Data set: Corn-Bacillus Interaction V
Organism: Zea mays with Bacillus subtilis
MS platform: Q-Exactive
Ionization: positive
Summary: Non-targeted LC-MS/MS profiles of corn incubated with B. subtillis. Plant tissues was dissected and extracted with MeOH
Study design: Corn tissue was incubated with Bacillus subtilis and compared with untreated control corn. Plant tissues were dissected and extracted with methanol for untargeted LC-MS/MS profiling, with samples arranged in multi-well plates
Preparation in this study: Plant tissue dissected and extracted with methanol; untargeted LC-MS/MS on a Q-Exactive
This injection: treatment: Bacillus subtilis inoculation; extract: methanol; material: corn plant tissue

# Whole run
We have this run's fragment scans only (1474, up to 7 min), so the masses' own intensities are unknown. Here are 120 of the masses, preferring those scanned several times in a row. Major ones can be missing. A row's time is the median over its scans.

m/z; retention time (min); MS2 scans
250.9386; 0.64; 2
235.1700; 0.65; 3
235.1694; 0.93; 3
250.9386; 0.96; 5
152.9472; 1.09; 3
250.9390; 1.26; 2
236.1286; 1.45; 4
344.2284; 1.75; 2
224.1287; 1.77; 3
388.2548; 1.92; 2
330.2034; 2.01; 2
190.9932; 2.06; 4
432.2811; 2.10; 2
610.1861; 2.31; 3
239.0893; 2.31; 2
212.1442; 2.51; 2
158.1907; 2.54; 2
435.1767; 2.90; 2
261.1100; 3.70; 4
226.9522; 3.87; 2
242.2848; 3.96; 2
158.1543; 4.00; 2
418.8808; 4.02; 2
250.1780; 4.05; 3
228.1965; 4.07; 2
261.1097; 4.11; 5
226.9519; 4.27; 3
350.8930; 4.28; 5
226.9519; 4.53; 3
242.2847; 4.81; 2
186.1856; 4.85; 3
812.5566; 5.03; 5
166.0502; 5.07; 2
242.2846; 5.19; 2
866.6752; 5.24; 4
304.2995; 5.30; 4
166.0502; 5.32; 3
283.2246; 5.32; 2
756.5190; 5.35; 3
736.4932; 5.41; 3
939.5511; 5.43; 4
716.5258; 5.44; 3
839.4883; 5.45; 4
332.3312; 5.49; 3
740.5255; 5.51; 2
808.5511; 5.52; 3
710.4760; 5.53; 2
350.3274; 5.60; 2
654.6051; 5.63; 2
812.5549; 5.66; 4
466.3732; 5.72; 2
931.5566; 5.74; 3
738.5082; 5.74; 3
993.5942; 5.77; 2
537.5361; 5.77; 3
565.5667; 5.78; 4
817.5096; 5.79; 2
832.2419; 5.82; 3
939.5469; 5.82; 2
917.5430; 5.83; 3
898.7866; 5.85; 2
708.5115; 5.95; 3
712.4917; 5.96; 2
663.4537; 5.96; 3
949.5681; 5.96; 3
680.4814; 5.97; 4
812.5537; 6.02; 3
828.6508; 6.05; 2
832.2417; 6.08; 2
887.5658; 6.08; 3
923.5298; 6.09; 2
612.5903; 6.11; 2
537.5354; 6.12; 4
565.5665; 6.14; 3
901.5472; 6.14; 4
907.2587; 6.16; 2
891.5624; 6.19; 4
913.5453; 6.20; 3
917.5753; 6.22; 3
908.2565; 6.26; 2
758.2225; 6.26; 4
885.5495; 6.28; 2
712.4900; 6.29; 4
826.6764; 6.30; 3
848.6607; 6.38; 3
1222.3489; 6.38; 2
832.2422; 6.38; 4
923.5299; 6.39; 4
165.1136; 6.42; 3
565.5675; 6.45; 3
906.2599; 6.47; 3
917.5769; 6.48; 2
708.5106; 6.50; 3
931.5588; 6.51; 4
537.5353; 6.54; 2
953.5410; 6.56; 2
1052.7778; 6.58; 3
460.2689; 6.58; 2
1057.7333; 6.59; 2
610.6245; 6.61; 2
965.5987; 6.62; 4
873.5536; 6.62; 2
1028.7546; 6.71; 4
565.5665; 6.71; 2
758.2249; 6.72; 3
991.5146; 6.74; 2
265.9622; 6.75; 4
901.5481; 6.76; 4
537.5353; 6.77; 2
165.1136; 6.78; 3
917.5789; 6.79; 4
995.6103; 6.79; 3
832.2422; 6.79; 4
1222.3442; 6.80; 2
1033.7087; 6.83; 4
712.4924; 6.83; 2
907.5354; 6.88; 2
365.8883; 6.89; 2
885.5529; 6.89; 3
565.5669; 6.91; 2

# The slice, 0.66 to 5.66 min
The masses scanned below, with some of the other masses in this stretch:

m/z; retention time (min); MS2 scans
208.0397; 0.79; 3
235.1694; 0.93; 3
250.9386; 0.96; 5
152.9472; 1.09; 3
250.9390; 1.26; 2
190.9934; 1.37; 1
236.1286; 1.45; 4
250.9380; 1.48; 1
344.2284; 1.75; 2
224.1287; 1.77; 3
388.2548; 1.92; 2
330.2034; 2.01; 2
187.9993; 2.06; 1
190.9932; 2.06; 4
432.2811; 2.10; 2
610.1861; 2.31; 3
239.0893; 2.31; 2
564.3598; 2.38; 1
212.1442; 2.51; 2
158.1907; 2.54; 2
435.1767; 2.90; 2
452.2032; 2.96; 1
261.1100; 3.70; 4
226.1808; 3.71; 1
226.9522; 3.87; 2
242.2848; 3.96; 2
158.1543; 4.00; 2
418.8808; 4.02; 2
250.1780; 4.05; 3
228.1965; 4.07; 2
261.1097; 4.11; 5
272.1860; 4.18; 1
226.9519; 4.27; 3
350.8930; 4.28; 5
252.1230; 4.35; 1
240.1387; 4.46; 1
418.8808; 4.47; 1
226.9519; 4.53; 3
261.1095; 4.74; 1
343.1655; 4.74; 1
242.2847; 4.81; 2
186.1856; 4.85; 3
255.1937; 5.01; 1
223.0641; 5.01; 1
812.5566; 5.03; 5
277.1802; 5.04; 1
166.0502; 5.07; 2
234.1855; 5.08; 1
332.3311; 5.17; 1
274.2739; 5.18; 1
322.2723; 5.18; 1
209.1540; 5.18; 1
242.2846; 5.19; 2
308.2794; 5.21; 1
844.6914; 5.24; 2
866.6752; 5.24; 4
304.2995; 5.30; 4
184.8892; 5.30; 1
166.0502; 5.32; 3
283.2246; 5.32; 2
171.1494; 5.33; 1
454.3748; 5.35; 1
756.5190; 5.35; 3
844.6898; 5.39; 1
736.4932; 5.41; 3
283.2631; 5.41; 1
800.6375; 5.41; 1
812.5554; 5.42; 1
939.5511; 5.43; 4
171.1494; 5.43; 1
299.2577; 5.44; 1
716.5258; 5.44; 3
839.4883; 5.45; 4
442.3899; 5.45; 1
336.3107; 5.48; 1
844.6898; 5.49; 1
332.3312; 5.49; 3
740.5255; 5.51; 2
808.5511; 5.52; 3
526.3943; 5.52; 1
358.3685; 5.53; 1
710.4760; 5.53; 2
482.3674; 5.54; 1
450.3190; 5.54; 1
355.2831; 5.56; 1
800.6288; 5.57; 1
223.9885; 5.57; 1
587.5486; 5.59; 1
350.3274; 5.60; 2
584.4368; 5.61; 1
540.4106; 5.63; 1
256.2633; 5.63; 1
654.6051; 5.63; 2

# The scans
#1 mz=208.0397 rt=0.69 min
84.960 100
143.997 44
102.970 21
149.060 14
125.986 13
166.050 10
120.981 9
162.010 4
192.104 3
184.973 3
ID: Reads as inorganic or metal-containing ion. This scan alone may not settle the call. (p = 0.78)

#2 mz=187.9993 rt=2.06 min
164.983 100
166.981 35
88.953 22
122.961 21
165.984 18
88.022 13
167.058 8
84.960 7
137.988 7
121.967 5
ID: Reads as inorganic or metal-containing ion. (p = 0.80)

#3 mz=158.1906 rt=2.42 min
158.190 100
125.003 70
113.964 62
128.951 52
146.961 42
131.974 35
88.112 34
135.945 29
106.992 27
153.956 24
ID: Ion formula probably C10H24N+. May be an in-source fragment. Some main peaks are unassigned, so the spectrum may be mixed.

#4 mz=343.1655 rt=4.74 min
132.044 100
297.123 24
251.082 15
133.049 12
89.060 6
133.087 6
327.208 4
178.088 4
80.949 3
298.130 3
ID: Tentatively CCOC(=O)Nc1ccccc1Cc1ccccc1NC(=O)OCC or a related isomer (C19H22N2O4, [M+H]+). (p = 0.52). Likely class: Benzene and substituted derivatives.
Fragment ions: m/z 297.123 C17H17N2O3+; m/z 132.044 C8H6NO+
Ranked candidates for C19H22N2O4 [M+H]+: CCOC(=O)Nc1ccccc1Cc1ccccc1NC(=O)OCC: 0.32; CCOC(=O)Nc1ccc(Cc2ccc(NC(=O)OCC)cc2)cc1: 0.26; CCOC(=O)Nc1ccc(Cc2ccccc2NC(=O)OCC)cc1: 0.06; other: 0.36

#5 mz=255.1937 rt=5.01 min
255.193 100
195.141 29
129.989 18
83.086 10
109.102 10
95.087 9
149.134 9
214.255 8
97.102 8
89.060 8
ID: No confident formula. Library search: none.

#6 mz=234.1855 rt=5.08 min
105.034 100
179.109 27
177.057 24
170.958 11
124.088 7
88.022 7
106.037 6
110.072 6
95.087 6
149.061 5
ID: Formula candidates: C15H24NO+ 0.10. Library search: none.

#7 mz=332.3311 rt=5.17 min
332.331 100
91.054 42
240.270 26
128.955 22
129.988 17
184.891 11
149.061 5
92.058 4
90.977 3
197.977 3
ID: Likely Benzyl-dimethyl-tetradecylammonium, CCCCCCCCCCCCCC[N+](C)(C)Cc1ccccc1 or a close isomer (C23H42N, [M]+). (p = 0.82). Likely class: Benzene and substituted derivatives. This scan alone may not settle the call.
Fragment ions: m/z 332.331 precursor; m/z 240.270 C16H34N+; m/z 91.054 C7H7+
Ranked candidates: Benzyl-dimethyl-tetradecylammonium, CCCCCCCCCCCCCC[N+](C)(C)Cc1ccccc1 as [M]+: 0.31; Piptamine(antibiotic), CCCCCCCCCCCCCCCN(C)Cc1ccccc1 as [M+H]+: 0.06; N-benzylhexadecan-1-amine, CCCCCCCCCCCCCCCCNCc1ccccc1 as [M+H]+: 0.05; other: 0.58

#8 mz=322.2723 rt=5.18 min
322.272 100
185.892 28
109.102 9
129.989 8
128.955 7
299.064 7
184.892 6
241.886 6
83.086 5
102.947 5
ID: Ion formula probably C20H36NO2+. This scan alone may not settle the call.

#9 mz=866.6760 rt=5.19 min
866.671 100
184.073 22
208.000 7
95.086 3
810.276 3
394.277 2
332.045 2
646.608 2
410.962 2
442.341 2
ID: No confident formula. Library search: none.

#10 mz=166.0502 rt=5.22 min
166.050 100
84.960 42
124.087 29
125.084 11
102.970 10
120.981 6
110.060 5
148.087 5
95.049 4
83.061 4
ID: Composition C8H8NO3+; not identified further. This scan alone may not settle the call.

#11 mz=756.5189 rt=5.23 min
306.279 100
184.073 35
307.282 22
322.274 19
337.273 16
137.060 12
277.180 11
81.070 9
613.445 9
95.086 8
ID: Ion formula probably C41H75NO9P+. (p = 0.67).
Fragment ions: m/z 337.273 C21H37O3+; m/z 322.274 C20H36NO2+; m/z 306.279 C20H36NO+; m/z 277.180 C17H25O3+; m/z 184.073 C5H15NO4P+; m/z 137.060 C8H9O2+; m/z 95.086 C7H11+; m/z 81.070 C6H9+
Ranked candidates for C41H74NO9P [M+H]+: CCCCCC=CCC=CCCCCCCCC(=O)NCCOP(=O)(O)OCC(COC(C)=O)OC(=O)CCCCC=CCCCCCCCCC: 0.13; CCCCCC=CCC=CCCCCCCCC(=O)NCCOP(=O)(O)OCC(COC(=O)CCCCC=CCCCCCCCCC)OC(C)=O: 0.07; CCCCC=CCCCCCCCC(=O)OC(COC(=O)CCC)COP(=O)(O)OCCNC(=O)CCCCCCCC=CCC=CCCCCC: 0.07; CCCCC=CCCCCCCCC(=O)OCC(COP(=O)(O)OCCNC(=O)CCCCCCCC=CCC=CCCCCC)OC(=O)CCC: 0.03; other: 0.70

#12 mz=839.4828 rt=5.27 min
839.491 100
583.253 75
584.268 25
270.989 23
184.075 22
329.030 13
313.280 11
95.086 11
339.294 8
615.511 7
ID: No confident formula. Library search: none.

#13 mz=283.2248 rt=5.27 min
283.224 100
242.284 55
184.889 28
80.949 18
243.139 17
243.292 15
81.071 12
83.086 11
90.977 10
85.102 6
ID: No confident formula. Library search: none.

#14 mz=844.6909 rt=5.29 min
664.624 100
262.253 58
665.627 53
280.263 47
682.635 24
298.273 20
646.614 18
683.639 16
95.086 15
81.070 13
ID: A weak lead: HexCer 42:1;O4, C48H93NO10, [M+H]+. (p = 0.61).
Fragment ions: m/z 682.635 C42H84NO5+; m/z 665.627 C46H81O2+; m/z 664.624 C42H82NO4+; m/z 646.614 C42H80NO3+; m/z 298.273 C18H36NO2+; m/z 280.263 C18H34NO+; m/z 262.253 C18H32N+; m/z 95.086 C7H11+; m/z 81.070 C6H9+

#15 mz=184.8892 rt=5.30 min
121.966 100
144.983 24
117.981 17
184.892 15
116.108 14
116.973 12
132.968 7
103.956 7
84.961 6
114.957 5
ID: Reads as inorganic or metal-containing ion. (p = 0.80)

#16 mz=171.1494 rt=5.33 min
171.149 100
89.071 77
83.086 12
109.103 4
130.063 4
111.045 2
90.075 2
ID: C9H19N2O+; most likely C9H18N2O as [M+H]+. No structure assigned. (p = 0.87).
Fragment ions: m/z 171.149 precursor; m/z 89.071 C3H9N2O+; m/z 83.086 C6H11+
Ranked candidates for C9H18N2O [M+H]+: 3-Cyclohexyl-1,1-dimethylurea, CN(C)C(=O)NC1CCCCC1: 0.19; 1-Cyclohexyl-3-ethylurea, CCNC(=O)NC1CCCCC1: 0.05; other: 0.76

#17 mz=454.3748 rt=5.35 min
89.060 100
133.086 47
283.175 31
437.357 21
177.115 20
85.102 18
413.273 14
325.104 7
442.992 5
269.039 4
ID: Tentatively CCCCCCCCCCCOCCOCCOCCOCCOCCOCCO or a related isomer (C23H48O7, [M+NH4]+). (p = 0.62). Likely class: Organooxygen compounds.
Fragment ions: m/z 283.175 C12H27O7+; m/z 177.115 C11H15NO+•; m/z 133.086 C6H13O3+; m/z 89.060 C4H9O2+; m/z 85.102 C6H13+

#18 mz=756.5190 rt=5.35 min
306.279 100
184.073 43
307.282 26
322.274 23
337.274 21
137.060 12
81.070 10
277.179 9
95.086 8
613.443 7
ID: Ion formula probably C41H75NO9P+. (p = 0.67).
Fragment ions: m/z 337.274 C21H37O3+; m/z 322.274 C20H36NO2+; m/z 306.279 C20H36NO+; m/z 277.179 C17H25O3+; m/z 184.073 C5H15NO4P+; m/z 137.060 C8H9O2+; m/z 95.086 C7H11+; m/z 81.070 C6H9+
Ranked candidates for C41H74NO9P [M+H]+: CCCCCC=CCC=CCCCCCCCC(=O)NCCOP(=O)(O)OCC(COC(C)=O)OC(=O)CCCCC=CCCCCCCCCC: 0.13; CCCCCC=CCC=CCCCCCCCC(=O)NCCOP(=O)(O)OCC(COC(=O)CCCCC=CCCCCCCCCC)OC(C)=O: 0.07; CCCCC=CCCCCCCCC(=O)OC(COC(=O)CCC)COP(=O)(O)OCCNC(=O)CCCCCCCC=CCC=CCCCCC: 0.07; CCCCC=CCCCCCCCC(=O)OCC(COP(=O)(O)OCCNC(=O)CCCCCCCC=CCC=CCCCCC)OC(=O)CCC: 0.03; other: 0.70

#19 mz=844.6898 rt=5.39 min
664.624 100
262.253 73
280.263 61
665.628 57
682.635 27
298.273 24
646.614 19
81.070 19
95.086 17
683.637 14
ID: A weak lead: HexCer 42:1;O4, C48H93NO10, [M+H]+. (p = 0.61).
Fragment ions: m/z 683.637 C46H83O3+; m/z 682.635 C42H84NO5+; m/z 664.624 C42H82NO4+; m/z 646.614 C42H80NO3+; m/z 298.273 C18H36NO2+; m/z 280.263 C18H34NO+; m/z 262.253 C18H32N+; m/z 95.086 C7H11+; m/z 81.070 C6H9+

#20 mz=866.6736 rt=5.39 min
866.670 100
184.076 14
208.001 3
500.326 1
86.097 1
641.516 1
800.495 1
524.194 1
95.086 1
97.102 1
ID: No confident formula. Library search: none.

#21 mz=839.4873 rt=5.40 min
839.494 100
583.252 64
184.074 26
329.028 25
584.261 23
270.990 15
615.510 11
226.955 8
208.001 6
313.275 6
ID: No confident formula. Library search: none.

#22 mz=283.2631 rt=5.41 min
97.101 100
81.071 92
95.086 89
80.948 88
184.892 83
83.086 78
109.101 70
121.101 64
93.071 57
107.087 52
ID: Composition C18H35O2+; not identified further. This scan alone may not settle the call.

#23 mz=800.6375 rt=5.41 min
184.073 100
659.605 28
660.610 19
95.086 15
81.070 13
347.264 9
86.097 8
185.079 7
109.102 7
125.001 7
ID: No confident formula. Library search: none.

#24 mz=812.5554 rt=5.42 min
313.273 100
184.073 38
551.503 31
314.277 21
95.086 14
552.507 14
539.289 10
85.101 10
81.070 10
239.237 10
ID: Fragments are those of a sulfoquinovosyldiacylglycerol. Mass fits SQDG 16:0_16:0, C41H78O12S, as [M+NH4]+. The spectrum gives chain length, not branching or attachment site.
Fragment ions: m/z 551.503 C35H67O4+; m/z 539.289 C25H47O10S+; m/z 313.273 C19H37O3+; m/z 239.237 C16H31O+; m/z 95.086 C7H11+; m/z 85.101 C6H13+; m/z 81.070 C6H9+

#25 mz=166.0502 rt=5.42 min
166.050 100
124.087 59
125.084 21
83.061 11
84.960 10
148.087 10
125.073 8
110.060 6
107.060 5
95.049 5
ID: Composition C8H8NO3+; not identified further. This scan alone may not settle the call.

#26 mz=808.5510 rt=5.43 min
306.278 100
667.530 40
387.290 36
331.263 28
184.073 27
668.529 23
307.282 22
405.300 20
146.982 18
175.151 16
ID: Ion formula probably C45H79NO9P+. (p = 0.77).
Fragment ions: m/z 668.529 C43H73O3P+•; m/z 667.530 C43H71O5+; m/z 405.300 C25H41O4+; m/z 387.290 C25H39O3+; m/z 331.263 C22H35O2+; m/z 306.278 C20H36NO+; m/z 184.073 C5H15NO4P+

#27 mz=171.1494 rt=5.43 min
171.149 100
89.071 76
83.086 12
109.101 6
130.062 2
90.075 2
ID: C9H19N2O+; most likely C9H18N2O as [M+H]+. No structure assigned. (p = 0.87).
Fragment ions: m/z 171.149 precursor; m/z 109.101 C8H13+; m/z 89.071 C3H9N2O+; m/z 83.086 C6H11+
Ranked candidates for C9H18N2O [M+H]+: 3-Cyclohexyl-1,1-dimethylurea, CN(C)C(=O)NC1CCCCC1: 0.19; 1-Cyclohexyl-3-ethylurea, CCNC(=O)NC1CCCCC1: 0.05; other: 0.76

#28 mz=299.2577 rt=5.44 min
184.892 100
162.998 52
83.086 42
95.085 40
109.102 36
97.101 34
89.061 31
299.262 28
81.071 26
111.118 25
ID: Composition C18H35O3+; not identified further. This scan alone may not settle the call.

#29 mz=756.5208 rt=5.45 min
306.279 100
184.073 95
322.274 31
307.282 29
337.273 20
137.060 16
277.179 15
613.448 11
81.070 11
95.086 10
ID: Ion formula probably C41H75NO9P+. (p = 0.67).
Fragment ions: m/z 613.448 C38H61O6+; m/z 337.273 C21H37O3+; m/z 322.274 C20H36NO2+; m/z 306.279 C20H36NO+; m/z 277.179 C17H25O3+; m/z 184.073 C5H15NO4P+; m/z 137.060 C8H9O2+; m/z 95.086 C7H11+; m/z 81.070 C6H9+
Ranked candidates for C41H74NO9P [M+H]+: CCCCCC=CCC=CCCCCCCCC(=O)NCCOP(=O)(O)OCC(COC(C)=O)OC(=O)CCCCC=CCCCCCCCCC: 0.13; CCCCCC=CCC=CCCCCCCCC(=O)NCCOP(=O)(O)OCC(COC(=O)CCCCC=CCCCCCCCCC)OC(C)=O: 0.07; CCCCC=CCCCCCCCC(=O)OC(COC(=O)CCC)COP(=O)(O)OCCNC(=O)CCCCCCCC=CCC=CCCCCC: 0.07; CCCCC=CCCCCCCCC(=O)OCC(COP(=O)(O)OCCNC(=O)CCCCCCCC=CCC=CCCCCC)OC(=O)CCC: 0.03; other: 0.70

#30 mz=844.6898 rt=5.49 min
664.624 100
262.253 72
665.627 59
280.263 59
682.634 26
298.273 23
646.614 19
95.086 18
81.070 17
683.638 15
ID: A weak lead: HexCer 42:1;O4, C48H93NO10, [M+H]+. (p = 0.61).
Fragment ions: m/z 683.638 C46H83O3+; m/z 682.634 C42H84NO5+; m/z 665.627 C46H81O2+; m/z 664.624 C42H82NO4+; m/z 646.614 C42H80NO3+; m/z 298.273 C18H36NO2+; m/z 280.263 C18H34NO+; m/z 262.253 C18H32N+; m/z 95.086 C7H11+; m/z 81.070 C6H9+

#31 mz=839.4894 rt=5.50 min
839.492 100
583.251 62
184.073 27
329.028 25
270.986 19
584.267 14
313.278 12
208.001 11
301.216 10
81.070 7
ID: Elutes with scan 24, and the two masses fit one molecule, C41H78O12S, as [M+NH4]+ there and [M+2Na-H]+ here. Without that clue: No confident formula. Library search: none.

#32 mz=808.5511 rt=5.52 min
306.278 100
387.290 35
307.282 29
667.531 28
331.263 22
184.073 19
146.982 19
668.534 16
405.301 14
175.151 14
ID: Ion formula probably C45H79NO9P+. (p = 0.77).
Fragment ions: m/z 667.531 C43H71O5+; m/z 405.301 C25H41O4+; m/z 387.290 C25H39O3+; m/z 331.263 C22H35O2+; m/z 306.278 C20H36NO+; m/z 184.073 C5H15NO4P+

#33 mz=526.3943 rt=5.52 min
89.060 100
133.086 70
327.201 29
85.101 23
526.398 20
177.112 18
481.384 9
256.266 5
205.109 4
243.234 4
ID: C26H56NO9+; most likely C26H52O9 as [M+NH4]+. No structure assigned. (p = 0.80). Likely class: Carboxylic acids and derivatives.
Fragment ions: m/z 526.398 precursor; m/z 327.201 C14H31O8+; m/z 177.112 C8H17O4+; m/z 133.086 C6H13O3+; m/z 89.060 C4H9O2+; m/z 85.101 C6H13+
Ranked candidates for C26H52O9 [M+NH4]+: CCCCCCCCCCCOCCOCCOCCOCCOCCOCCOCCOC=O (in silico): 0.14; other: 0.86

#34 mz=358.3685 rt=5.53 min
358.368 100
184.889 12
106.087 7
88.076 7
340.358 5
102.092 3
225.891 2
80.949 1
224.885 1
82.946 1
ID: C22H48NO2+; most likely C22H47NO2 as [M+H]+. No structure assigned.

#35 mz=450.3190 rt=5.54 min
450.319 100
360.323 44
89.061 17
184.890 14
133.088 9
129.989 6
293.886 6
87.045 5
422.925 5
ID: No confident formula. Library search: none.

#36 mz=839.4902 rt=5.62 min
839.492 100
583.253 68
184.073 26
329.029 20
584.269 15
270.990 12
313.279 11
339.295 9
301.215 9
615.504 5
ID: This mass peaks at the same time as that of scan 24, and together they fit one molecule, C41H78O12S, as [M+NH4]+ there and [M+2Na-H]+ here. Without that clue: No confident formula. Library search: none.

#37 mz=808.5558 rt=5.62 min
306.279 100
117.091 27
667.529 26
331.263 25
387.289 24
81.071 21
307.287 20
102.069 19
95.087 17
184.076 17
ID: Ion formula probably C45H79NO9P+. (p = 0.77).
Fragment ions: m/z 667.529 C43H71O5+; m/z 387.289 C25H39O3+; m/z 331.263 C22H35O2+; m/z 306.279 C20H36NO+; m/z 184.076 C12H10NO+; m/z 117.091 C6H13O2+; m/z 95.087 C7H11+; m/z 81.071 C6H9+

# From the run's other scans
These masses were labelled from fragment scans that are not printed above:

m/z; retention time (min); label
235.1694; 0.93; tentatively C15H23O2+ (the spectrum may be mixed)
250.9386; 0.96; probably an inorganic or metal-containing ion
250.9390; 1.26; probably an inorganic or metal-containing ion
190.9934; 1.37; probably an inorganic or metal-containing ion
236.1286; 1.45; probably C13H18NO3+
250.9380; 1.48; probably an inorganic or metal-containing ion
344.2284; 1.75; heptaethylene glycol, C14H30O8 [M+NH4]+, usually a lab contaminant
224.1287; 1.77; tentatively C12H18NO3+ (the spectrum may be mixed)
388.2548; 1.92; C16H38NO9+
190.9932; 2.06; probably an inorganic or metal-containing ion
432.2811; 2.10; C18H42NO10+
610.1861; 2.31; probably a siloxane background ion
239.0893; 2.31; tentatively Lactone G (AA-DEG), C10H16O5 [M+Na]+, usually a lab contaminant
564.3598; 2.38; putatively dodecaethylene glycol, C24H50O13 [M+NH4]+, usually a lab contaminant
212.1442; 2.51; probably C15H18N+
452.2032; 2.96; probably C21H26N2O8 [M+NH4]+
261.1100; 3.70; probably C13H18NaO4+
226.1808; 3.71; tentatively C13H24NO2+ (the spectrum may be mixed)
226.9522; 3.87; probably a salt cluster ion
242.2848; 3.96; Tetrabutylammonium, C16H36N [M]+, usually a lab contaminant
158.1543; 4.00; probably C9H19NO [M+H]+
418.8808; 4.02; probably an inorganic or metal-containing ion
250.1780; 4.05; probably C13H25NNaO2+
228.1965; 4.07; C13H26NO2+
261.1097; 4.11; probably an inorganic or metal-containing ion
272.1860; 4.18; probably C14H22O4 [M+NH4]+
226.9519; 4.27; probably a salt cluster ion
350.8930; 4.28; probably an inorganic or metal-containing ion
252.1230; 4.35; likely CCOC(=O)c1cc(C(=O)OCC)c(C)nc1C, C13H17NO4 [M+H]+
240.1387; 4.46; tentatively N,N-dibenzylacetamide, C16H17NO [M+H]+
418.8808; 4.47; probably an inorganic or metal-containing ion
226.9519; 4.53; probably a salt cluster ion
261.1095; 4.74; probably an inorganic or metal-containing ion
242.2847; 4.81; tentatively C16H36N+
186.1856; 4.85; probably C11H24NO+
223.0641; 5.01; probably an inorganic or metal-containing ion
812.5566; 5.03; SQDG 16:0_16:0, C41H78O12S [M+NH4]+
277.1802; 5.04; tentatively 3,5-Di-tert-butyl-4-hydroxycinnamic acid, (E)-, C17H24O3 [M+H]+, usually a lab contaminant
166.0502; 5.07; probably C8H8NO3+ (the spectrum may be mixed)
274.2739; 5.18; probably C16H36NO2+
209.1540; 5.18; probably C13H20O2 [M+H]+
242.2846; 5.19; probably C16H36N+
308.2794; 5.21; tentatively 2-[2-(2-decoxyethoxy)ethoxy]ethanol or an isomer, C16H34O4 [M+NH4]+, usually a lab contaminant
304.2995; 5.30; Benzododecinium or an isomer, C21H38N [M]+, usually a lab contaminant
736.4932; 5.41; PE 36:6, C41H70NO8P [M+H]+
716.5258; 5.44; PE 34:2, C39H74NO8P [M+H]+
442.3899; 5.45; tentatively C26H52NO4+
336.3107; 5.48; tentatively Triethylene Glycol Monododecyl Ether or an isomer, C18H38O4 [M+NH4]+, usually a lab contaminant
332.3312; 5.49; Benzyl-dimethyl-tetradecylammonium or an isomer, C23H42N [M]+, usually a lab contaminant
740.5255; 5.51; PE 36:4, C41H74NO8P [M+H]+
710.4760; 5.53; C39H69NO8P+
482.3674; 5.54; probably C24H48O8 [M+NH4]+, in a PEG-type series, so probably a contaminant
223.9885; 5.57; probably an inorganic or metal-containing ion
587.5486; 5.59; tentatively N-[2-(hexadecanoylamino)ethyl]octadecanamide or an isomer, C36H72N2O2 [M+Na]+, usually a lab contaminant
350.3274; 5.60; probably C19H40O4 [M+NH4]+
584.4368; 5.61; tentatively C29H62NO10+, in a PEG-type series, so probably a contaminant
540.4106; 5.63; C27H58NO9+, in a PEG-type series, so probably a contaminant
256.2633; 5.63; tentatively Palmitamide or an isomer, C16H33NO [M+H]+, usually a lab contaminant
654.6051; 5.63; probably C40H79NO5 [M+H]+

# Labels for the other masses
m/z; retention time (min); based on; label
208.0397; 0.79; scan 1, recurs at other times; probably an inorganic or metal-containing ion (perhaps background, or a peak's tail)
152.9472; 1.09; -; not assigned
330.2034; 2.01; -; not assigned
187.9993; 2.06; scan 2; probably an inorganic or metal-containing ion
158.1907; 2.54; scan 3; tentatively C10H24N+ (the spectrum may be mixed)
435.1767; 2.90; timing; probably [M+H]+ of the molecule that gives 452.2032 (C21H26N2O8)
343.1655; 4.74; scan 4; tentatively CCOC(=O)Nc1ccccc1Cc1ccccc1NC(=O)OCC or an isomer, C19H22N2O4 [M+H]+, usually a lab contaminant
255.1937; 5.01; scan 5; not assigned
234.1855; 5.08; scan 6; not assigned
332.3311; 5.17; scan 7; likely Benzyl-dimethyl-tetradecylammonium or an isomer, C23H42N [M]+, usually a lab contaminant
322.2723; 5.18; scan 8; tentatively C20H36NO2+
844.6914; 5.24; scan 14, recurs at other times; tentatively HexCer 42:1;O4, C48H93NO10 [M+H]+ (perhaps background, or a peak's tail)
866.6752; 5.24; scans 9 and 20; not assigned
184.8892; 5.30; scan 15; probably an inorganic or metal-containing ion
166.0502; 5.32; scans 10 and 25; probably C8H8NO3+
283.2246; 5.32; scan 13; not assigned
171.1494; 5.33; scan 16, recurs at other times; probably C9H18N2O [M+H]+ (perhaps background, or a peak's tail)
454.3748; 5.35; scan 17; tentatively CCCCCCCCCCCOCCOCCOCCOCCOCCOCCO or an isomer, C23H48O7 [M+NH4]+, usually a lab contaminant
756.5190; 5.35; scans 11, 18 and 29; tentatively C41H75NO9P+
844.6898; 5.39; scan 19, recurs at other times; tentatively HexCer 42:1;O4, C48H93NO10 [M+H]+ (perhaps background, or a peak's tail)
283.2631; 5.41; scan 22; probably C18H35O2+
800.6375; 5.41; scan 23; not assigned
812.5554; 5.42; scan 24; SQDG 16:0_16:0, C41H78O12S [M+NH4]+
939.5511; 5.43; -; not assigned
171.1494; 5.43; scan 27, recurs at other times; probably C9H18N2O [M+H]+ (perhaps background, or a peak's tail)
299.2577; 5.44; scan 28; probably C18H35O3+
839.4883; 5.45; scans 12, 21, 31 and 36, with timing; probably [M+2Na-H]+ of the molecule that gives 812.5554 (SQDG 16:0_16:0)
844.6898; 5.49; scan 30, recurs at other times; tentatively HexCer 42:1;O4, C48H93NO10 [M+H]+ (perhaps background, or a peak's tail)
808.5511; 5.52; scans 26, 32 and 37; tentatively C45H79NO9P+
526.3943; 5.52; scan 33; probably C26H52O9 [M+NH4]+, in a PEG-type series, so probably a contaminant
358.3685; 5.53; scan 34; probably C22H47NO2 [M+H]+
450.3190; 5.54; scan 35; not assigned
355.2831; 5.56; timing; probably [M+Na]+ of the molecule that gives 350.3274 (C19H40O4)
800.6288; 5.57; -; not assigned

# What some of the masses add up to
- At 2.96 min, 2 masses probably come from one molecule, C21H26N2O8: 452.2032 [M+NH4]+ and 435.1767 [M+H]+.
- At 5.42 min, 2 masses probably come from one molecule, SQDG 16:0_16:0 (C41H78O12S): 812.5554 [M+NH4]+ and 839.4883 [M+2Na-H]+.
- At 5.60 min, 2 masses probably come from one molecule, C19H40O4: 350.3274 [M+NH4]+ and 355.2831 [M+Na]+.